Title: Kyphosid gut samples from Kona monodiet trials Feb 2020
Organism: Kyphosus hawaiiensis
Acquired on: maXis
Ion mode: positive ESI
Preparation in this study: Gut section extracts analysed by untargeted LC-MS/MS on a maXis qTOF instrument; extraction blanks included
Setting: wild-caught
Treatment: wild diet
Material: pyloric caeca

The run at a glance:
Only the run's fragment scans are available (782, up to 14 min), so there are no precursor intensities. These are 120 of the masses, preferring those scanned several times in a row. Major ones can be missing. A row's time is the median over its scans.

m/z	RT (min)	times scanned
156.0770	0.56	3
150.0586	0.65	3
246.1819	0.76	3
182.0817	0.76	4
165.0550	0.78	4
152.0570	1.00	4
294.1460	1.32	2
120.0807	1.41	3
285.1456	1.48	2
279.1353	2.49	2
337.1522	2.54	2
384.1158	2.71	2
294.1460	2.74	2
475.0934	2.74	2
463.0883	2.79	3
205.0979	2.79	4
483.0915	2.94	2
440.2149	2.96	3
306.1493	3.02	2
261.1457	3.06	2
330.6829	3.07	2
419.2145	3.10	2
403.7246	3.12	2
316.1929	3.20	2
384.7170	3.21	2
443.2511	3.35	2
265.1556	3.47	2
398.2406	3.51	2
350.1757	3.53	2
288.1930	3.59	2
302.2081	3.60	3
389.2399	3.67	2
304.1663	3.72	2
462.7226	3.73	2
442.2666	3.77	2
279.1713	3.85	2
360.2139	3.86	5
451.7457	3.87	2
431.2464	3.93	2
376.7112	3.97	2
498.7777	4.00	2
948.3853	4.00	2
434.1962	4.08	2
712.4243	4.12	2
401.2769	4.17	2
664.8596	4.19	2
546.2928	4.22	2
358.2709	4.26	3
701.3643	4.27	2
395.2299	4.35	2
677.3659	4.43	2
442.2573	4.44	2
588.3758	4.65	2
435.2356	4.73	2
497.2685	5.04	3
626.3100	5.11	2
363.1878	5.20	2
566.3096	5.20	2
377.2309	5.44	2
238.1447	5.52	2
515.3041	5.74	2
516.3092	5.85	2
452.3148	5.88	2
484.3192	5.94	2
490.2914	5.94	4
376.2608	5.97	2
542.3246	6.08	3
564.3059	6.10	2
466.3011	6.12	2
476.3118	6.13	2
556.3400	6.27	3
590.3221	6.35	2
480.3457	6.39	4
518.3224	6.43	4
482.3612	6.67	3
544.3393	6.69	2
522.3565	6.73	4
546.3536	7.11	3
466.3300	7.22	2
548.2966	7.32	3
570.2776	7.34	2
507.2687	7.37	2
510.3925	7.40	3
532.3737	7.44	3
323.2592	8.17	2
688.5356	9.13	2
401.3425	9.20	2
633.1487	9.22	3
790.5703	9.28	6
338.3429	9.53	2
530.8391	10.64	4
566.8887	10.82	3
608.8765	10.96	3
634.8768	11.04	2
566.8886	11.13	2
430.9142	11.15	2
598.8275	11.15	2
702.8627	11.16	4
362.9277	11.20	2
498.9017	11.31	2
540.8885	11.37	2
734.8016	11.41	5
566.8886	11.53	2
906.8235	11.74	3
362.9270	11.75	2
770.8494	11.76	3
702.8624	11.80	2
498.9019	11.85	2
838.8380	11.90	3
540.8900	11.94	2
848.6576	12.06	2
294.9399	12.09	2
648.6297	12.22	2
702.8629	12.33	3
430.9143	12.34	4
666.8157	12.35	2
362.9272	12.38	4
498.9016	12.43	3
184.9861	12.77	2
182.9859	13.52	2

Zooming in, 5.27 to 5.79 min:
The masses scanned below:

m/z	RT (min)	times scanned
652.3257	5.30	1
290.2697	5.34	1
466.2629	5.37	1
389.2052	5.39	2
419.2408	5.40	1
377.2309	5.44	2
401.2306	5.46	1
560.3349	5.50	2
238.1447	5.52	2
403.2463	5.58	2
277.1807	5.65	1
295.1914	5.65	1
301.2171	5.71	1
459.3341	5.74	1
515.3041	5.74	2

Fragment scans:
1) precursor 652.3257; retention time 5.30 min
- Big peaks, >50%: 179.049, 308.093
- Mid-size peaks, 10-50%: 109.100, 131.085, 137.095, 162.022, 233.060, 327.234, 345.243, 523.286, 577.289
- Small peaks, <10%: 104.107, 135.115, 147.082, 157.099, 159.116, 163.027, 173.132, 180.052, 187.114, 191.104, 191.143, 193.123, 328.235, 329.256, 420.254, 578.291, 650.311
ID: Best ion formula, uncertain: C32H50N3O9S+. This scan alone may not settle the call. Estimated probability 0.67.
Peaks:
m/z 578.291 C29H44N3O7S+ (C3H6O2 lost)
m/z 327.234 C19H35O2S+
m/z 193.123 C12H17O2+
m/z 191.143 C13H19O+
m/z 187.114 C10H19OS+
m/z 173.132 C13H17+
m/z 162.022 C5H8NO3S+
m/z 159.116 C12H15+
m/z 137.095 C7H11N3+•
m/z 131.085 C10H11+
m/z 109.100 C8H13+
m/z 104.107 C5H14NO+
Structure candidates for C32H49N3O9S [M+H]+, most likely first:
CCC=CCC=CCC(O)C(C=CC=CC=CCCCCCC(=O)O)SCC(NC(=O)CCC(N)C(=O)O)C(=O)NCC(=O)O (in silico): 7%
CCCCCCCc1ccc(CC=CC(SCC(NC(=O)CCC(N)C(=O)O)C(=O)NCC(=O)O)C(O)CCCC(=O)O)cc1: 5%
CCC=CCC(=O)CC(C=CCC=CCC=CCCCCCC(=O)O)SCC(NC(=O)CCC(N)C(=O)O)C(=O)NCC(=O)O: 3%
not listed: 85%

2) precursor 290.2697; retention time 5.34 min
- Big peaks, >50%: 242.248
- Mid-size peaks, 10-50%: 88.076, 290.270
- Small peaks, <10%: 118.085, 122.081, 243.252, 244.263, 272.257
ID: Ion C16H36NO3+, likely [M+H]+ of C16H35NO3; structure open. Estimated probability 0.81. Class: Organonitrogen compounds.
Peaks:
m/z 290.270 C16H36NO3+ (precursor)
m/z 272.257 C16H34NO2+ (H2O lost)
m/z 242.248 C15H32NO+ (CH4O2 lost)
m/z 122.081 C4H12NO3+ (C12H24 lost)
m/z 118.085 C5H12NO2+ (C11H24O lost)
m/z 88.076 C4H10NO+
Structure candidates for C16H35NO3 [M+H]+, most likely first:
N,N-bis(2-hydroxyethyl)dodecan-1-amine oxide, CCCCCCCCCCCC[N+]([O-])(CCO)CCO: 46%
not listed: 54%

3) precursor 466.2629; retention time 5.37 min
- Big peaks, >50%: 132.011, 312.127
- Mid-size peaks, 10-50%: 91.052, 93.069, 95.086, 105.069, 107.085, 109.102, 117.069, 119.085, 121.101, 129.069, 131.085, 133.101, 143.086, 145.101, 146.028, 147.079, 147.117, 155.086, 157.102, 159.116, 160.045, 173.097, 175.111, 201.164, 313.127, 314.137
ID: Ion C25H40NO5S+, likely [M+H]+ of C25H39NO5S; structure open. Estimated probability 0.74.
Peaks:
m/z 312.127 C15H22NO4S+ (C10H18O lost)
m/z 201.164 C15H21+
m/z 175.111 C12H15O+
m/z 159.116 C12H15+
m/z 157.102 C12H13+
m/z 155.086 C12H11+
m/z 147.117 C11H15+
m/z 147.079 C10H11O+
m/z 146.028 C5H8NO2S+
m/z 145.101 C11H13+
m/z 143.086 C11H11+
m/z 133.101 C10H13+
m/z 132.011 C4H6NO2S+
m/z 131.085 C10H11+
m/z 129.069 C10H9+
m/z 121.101 C9H13+
m/z 119.085 C9H11+
m/z 117.069 C9H9+
m/z 107.085 C8H11+
m/z 105.069 C8H9+
m/z 95.086 C7H11+
m/z 93.069 C7H9+

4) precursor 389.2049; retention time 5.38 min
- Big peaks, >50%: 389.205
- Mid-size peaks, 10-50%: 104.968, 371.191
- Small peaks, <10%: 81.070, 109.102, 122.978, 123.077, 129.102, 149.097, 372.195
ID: Mass differences fit H2O to 371.191. By mass alone: 149.097 C10H13O+, 109.102 C8H13+, 81.070 C6H9+.

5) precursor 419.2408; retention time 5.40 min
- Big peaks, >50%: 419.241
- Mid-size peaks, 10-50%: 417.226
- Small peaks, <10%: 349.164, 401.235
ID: Best ion formula, uncertain: C22H36NaO6+.

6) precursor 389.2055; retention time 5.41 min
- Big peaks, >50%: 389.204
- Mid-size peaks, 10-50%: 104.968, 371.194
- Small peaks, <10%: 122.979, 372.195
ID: Best ion formula, uncertain: C19H30N2NaO5+. Estimated probability 0.64.
Peaks:
m/z 389.204 C19H30N2NaO5+ (precursor)
m/z 371.194 C19H28N2NaO4+ (H2O lost)
m/z 122.979 C2N2NaO3+
Structure candidates for C19H30N2O5 [M+Na]+, most likely first:
Heronapyrrole D, CC(=CCc1c[nH]c([N+](=O)[O-])c1)CCC(O)C1(C)CCC(C(C)(C)O)O1: 11%
not listed: 89%

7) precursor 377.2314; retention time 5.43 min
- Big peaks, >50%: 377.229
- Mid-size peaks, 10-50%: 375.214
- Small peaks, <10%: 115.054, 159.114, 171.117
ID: Best ion formula, uncertain: C20H34NaO5+.

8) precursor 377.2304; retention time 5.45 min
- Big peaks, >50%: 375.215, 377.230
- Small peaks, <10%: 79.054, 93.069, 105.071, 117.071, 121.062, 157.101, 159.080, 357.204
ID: Ion C20H34NaO5+, likely [M+Na]+ of C20H34O5; structure open.

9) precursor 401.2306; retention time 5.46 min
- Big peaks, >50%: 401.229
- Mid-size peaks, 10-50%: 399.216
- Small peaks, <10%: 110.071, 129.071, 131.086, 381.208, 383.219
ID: Ion formula C22H34NaO5+; adduct and structure open. This scan alone may not settle the call.

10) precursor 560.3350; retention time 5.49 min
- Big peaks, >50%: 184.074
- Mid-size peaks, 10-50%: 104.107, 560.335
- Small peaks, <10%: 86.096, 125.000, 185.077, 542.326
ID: Ion C28H51NO8P+, likely [M+H]+ of C28H50NO8P; structure open. Estimated probability 0.99. Class: Glycerophospholipids.
Peaks:
m/z 560.335 C28H51NO8P+ (precursor)
m/z 184.074 C5H15NO4P+
m/z 125.000 C2H6O4P+
m/z 104.107 C5H14NO+

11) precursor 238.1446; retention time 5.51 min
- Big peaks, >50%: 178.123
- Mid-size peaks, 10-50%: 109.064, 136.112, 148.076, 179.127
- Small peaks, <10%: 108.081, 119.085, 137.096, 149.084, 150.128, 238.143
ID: Ion C13H20NO3+, likely [M+H]+ of C13H19NO3; structure open. Estimated probability 0.86.
Peaks:
m/z 238.143 C13H20NO3+ (precursor)
m/z 178.123 C11H16NO+ (C2H4O2 lost)
m/z 148.076 C9H10NO+ (C4H10O2 lost)
m/z 137.096 C9H13O+ (C4H7NO2 lost)
m/z 136.112 C9H14N+ (C4H6O3 lost)
m/z 119.085 C9H11+ (C4H9NO3 lost)
m/z 109.064 C7H9O+ (C6H11NO2 lost)
m/z 108.081 C7H10N+ (C6H10O3 lost)

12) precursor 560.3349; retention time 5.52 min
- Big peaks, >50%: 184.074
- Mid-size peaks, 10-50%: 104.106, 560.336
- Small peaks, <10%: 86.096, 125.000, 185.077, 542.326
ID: Ion C28H51NO8P+, likely [M+H]+ of C28H50NO8P; structure open. Estimated probability 0.99. Class: Glycerophospholipids.
Peaks:
m/z 560.336 C28H51NO8P+ (precursor)
m/z 542.326 C28H49NO7P+ (H2O lost)
m/z 184.074 C5H15NO4P+
m/z 104.106 C5H14NO+
m/z 86.096 C5H12N+

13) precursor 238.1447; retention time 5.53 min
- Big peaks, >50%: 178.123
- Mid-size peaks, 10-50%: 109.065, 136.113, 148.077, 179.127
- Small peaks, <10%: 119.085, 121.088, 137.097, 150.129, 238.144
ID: Ion C13H20NO3+, likely [M+H]+ of C13H19NO3; structure open. Estimated probability 0.89.
Peaks:
m/z 238.144 C13H20NO3+ (precursor)
m/z 178.123 C11H16NO+ (C2H4O2 lost)
m/z 136.113 C9H14N+ (C4H6O3 lost)
m/z 119.085 C9H11+ (C4H9NO3 lost)
m/z 109.065 C7H9O+ (C6H11NO2 lost)

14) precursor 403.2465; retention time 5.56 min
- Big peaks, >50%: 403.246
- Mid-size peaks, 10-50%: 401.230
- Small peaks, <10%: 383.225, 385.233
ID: Ion C22H36NaO5+, likely [M+Na]+ of C22H36O5; structure open.

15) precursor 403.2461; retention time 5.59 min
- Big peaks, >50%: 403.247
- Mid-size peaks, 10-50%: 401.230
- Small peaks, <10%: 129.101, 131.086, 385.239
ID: Best ion formula, uncertain: C22H36NaO5+.

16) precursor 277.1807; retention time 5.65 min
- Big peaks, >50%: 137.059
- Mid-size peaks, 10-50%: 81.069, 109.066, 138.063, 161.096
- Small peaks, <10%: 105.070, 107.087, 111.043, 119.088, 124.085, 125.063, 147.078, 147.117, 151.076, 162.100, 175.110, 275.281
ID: Ion formula C17H25O3+; adduct and structure open. Estimated probability 1.00.
Peaks:
m/z 161.096 C11H13O+ (C6H12O2 lost)
m/z 151.076 C9H11O2+ (C8H14O lost)
m/z 147.117 C11H15+ (C6H10O3 lost)
m/z 137.059 C8H9O2+ (C9H16O lost)
m/z 111.043 C6H7O2+ (C11H18O lost)
m/z 109.066 C7H9O+ (C10H16O2 lost)
m/z 105.070 C8H9+ (C9H16O3 lost)
m/z 81.069 C6H9+ (C11H16O3 lost)

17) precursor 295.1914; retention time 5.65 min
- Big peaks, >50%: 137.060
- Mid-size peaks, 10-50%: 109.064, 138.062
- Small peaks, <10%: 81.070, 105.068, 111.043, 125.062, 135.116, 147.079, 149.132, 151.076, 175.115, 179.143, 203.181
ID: Ion C17H27O4+, likely [M+H]+ of C17H26O4; structure open. Estimated probability 0.89.
Peaks:
m/z 149.132 C11H17+ (C6H10O4 lost)
m/z 147.079 C10H11O+ (C7H16O3 lost)
m/z 137.060 C8H9O2+ (C9H18O2 lost)
m/z 109.064 C7H9O+ (C10H18O3 lost)
m/z 81.070 C6H9+

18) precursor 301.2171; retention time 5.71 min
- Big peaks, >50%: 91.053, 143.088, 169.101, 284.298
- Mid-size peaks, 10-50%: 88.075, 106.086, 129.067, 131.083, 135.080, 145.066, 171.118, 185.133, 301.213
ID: Best ion formula, uncertain: C20H29O2+. Some main peaks are unassigned, so the spectrum may be mixed.

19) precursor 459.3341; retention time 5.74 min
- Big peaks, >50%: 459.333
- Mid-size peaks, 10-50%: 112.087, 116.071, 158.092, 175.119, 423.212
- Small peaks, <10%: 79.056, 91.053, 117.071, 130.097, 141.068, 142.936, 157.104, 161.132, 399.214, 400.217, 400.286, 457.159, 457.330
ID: Ion C26H43N4O3+, likely [M+H]+ of C26H42N4O3; structure open. Estimated probability 0.88.
Peaks:
m/z 400.286 C25H38NO3+ (CH5N3 lost)
m/z 175.119 C6H15N4O2+
m/z 161.132 C12H17+
m/z 158.092 C6H12N3O2+
m/z 130.097 C5H12N3O+
m/z 116.071 C5H10NO2+
m/z 112.087 C5H10N3+
m/z 91.053 C7H7+

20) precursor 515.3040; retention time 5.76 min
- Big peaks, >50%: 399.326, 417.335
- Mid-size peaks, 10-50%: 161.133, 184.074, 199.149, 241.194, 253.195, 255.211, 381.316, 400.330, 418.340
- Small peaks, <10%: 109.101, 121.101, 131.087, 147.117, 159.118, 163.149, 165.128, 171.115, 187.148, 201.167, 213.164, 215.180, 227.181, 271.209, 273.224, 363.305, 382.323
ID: Precursor ion composition C27H47O7S+; no structure assigned.
Peaks:
m/z 417.335 C27H45O3+ (H2O4S lost)
m/z 399.326 C24H47O2S+ (C3O5 lost)
m/z 381.316 C24H45OS+ (C3H2O6 lost)
m/z 273.224 C16H33OS+
m/z 271.209 C16H31OS+
m/z 255.211 C19H27+
m/z 253.195 C19H25+
m/z 241.194 C18H25+
m/z 227.181 C14H27S+
m/z 215.180 C16H23+
m/z 213.164 C16H21+
m/z 201.167 C12H25S+
m/z 187.148 C14H19+
m/z 161.133 C12H17+
m/z 147.117 C11H15+
m/z 121.101 C9H13+
m/z 109.101 C8H13+

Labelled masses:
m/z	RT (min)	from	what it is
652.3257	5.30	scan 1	tentatively C32H50N3O9S+
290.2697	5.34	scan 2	probably C16H35NO3 [M+H]+
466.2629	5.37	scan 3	probably C25H39NO5S [M+H]+
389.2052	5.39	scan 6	tentatively C19H30N2NaO5+
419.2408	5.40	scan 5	tentatively C22H36NaO6+
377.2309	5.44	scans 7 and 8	probably C20H34O5 [M+Na]+
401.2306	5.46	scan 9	probably C22H34NaO5+
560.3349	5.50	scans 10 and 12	probably C28H50NO8P [M+H]+
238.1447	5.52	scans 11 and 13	probably C13H19NO3 [M+H]+
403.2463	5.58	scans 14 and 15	probably C22H36O5 [M+Na]+
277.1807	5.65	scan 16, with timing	probably [M+H-H2O]+ of the molecule that gives 295.1914 (C17H26O4)
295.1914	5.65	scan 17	probably C17H26O4 [M+H]+
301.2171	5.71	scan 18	tentatively C20H29O2+ (the spectrum may be mixed)
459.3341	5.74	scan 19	probably C26H42N4O3 [M+H]+
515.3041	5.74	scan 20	C27H47O7S+

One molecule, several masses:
- At 5.65 min, 2 masses probably come from one molecule, C17H26O4: 295.1914 [M+H]+ and 277.1807 [M+H-H2O]+.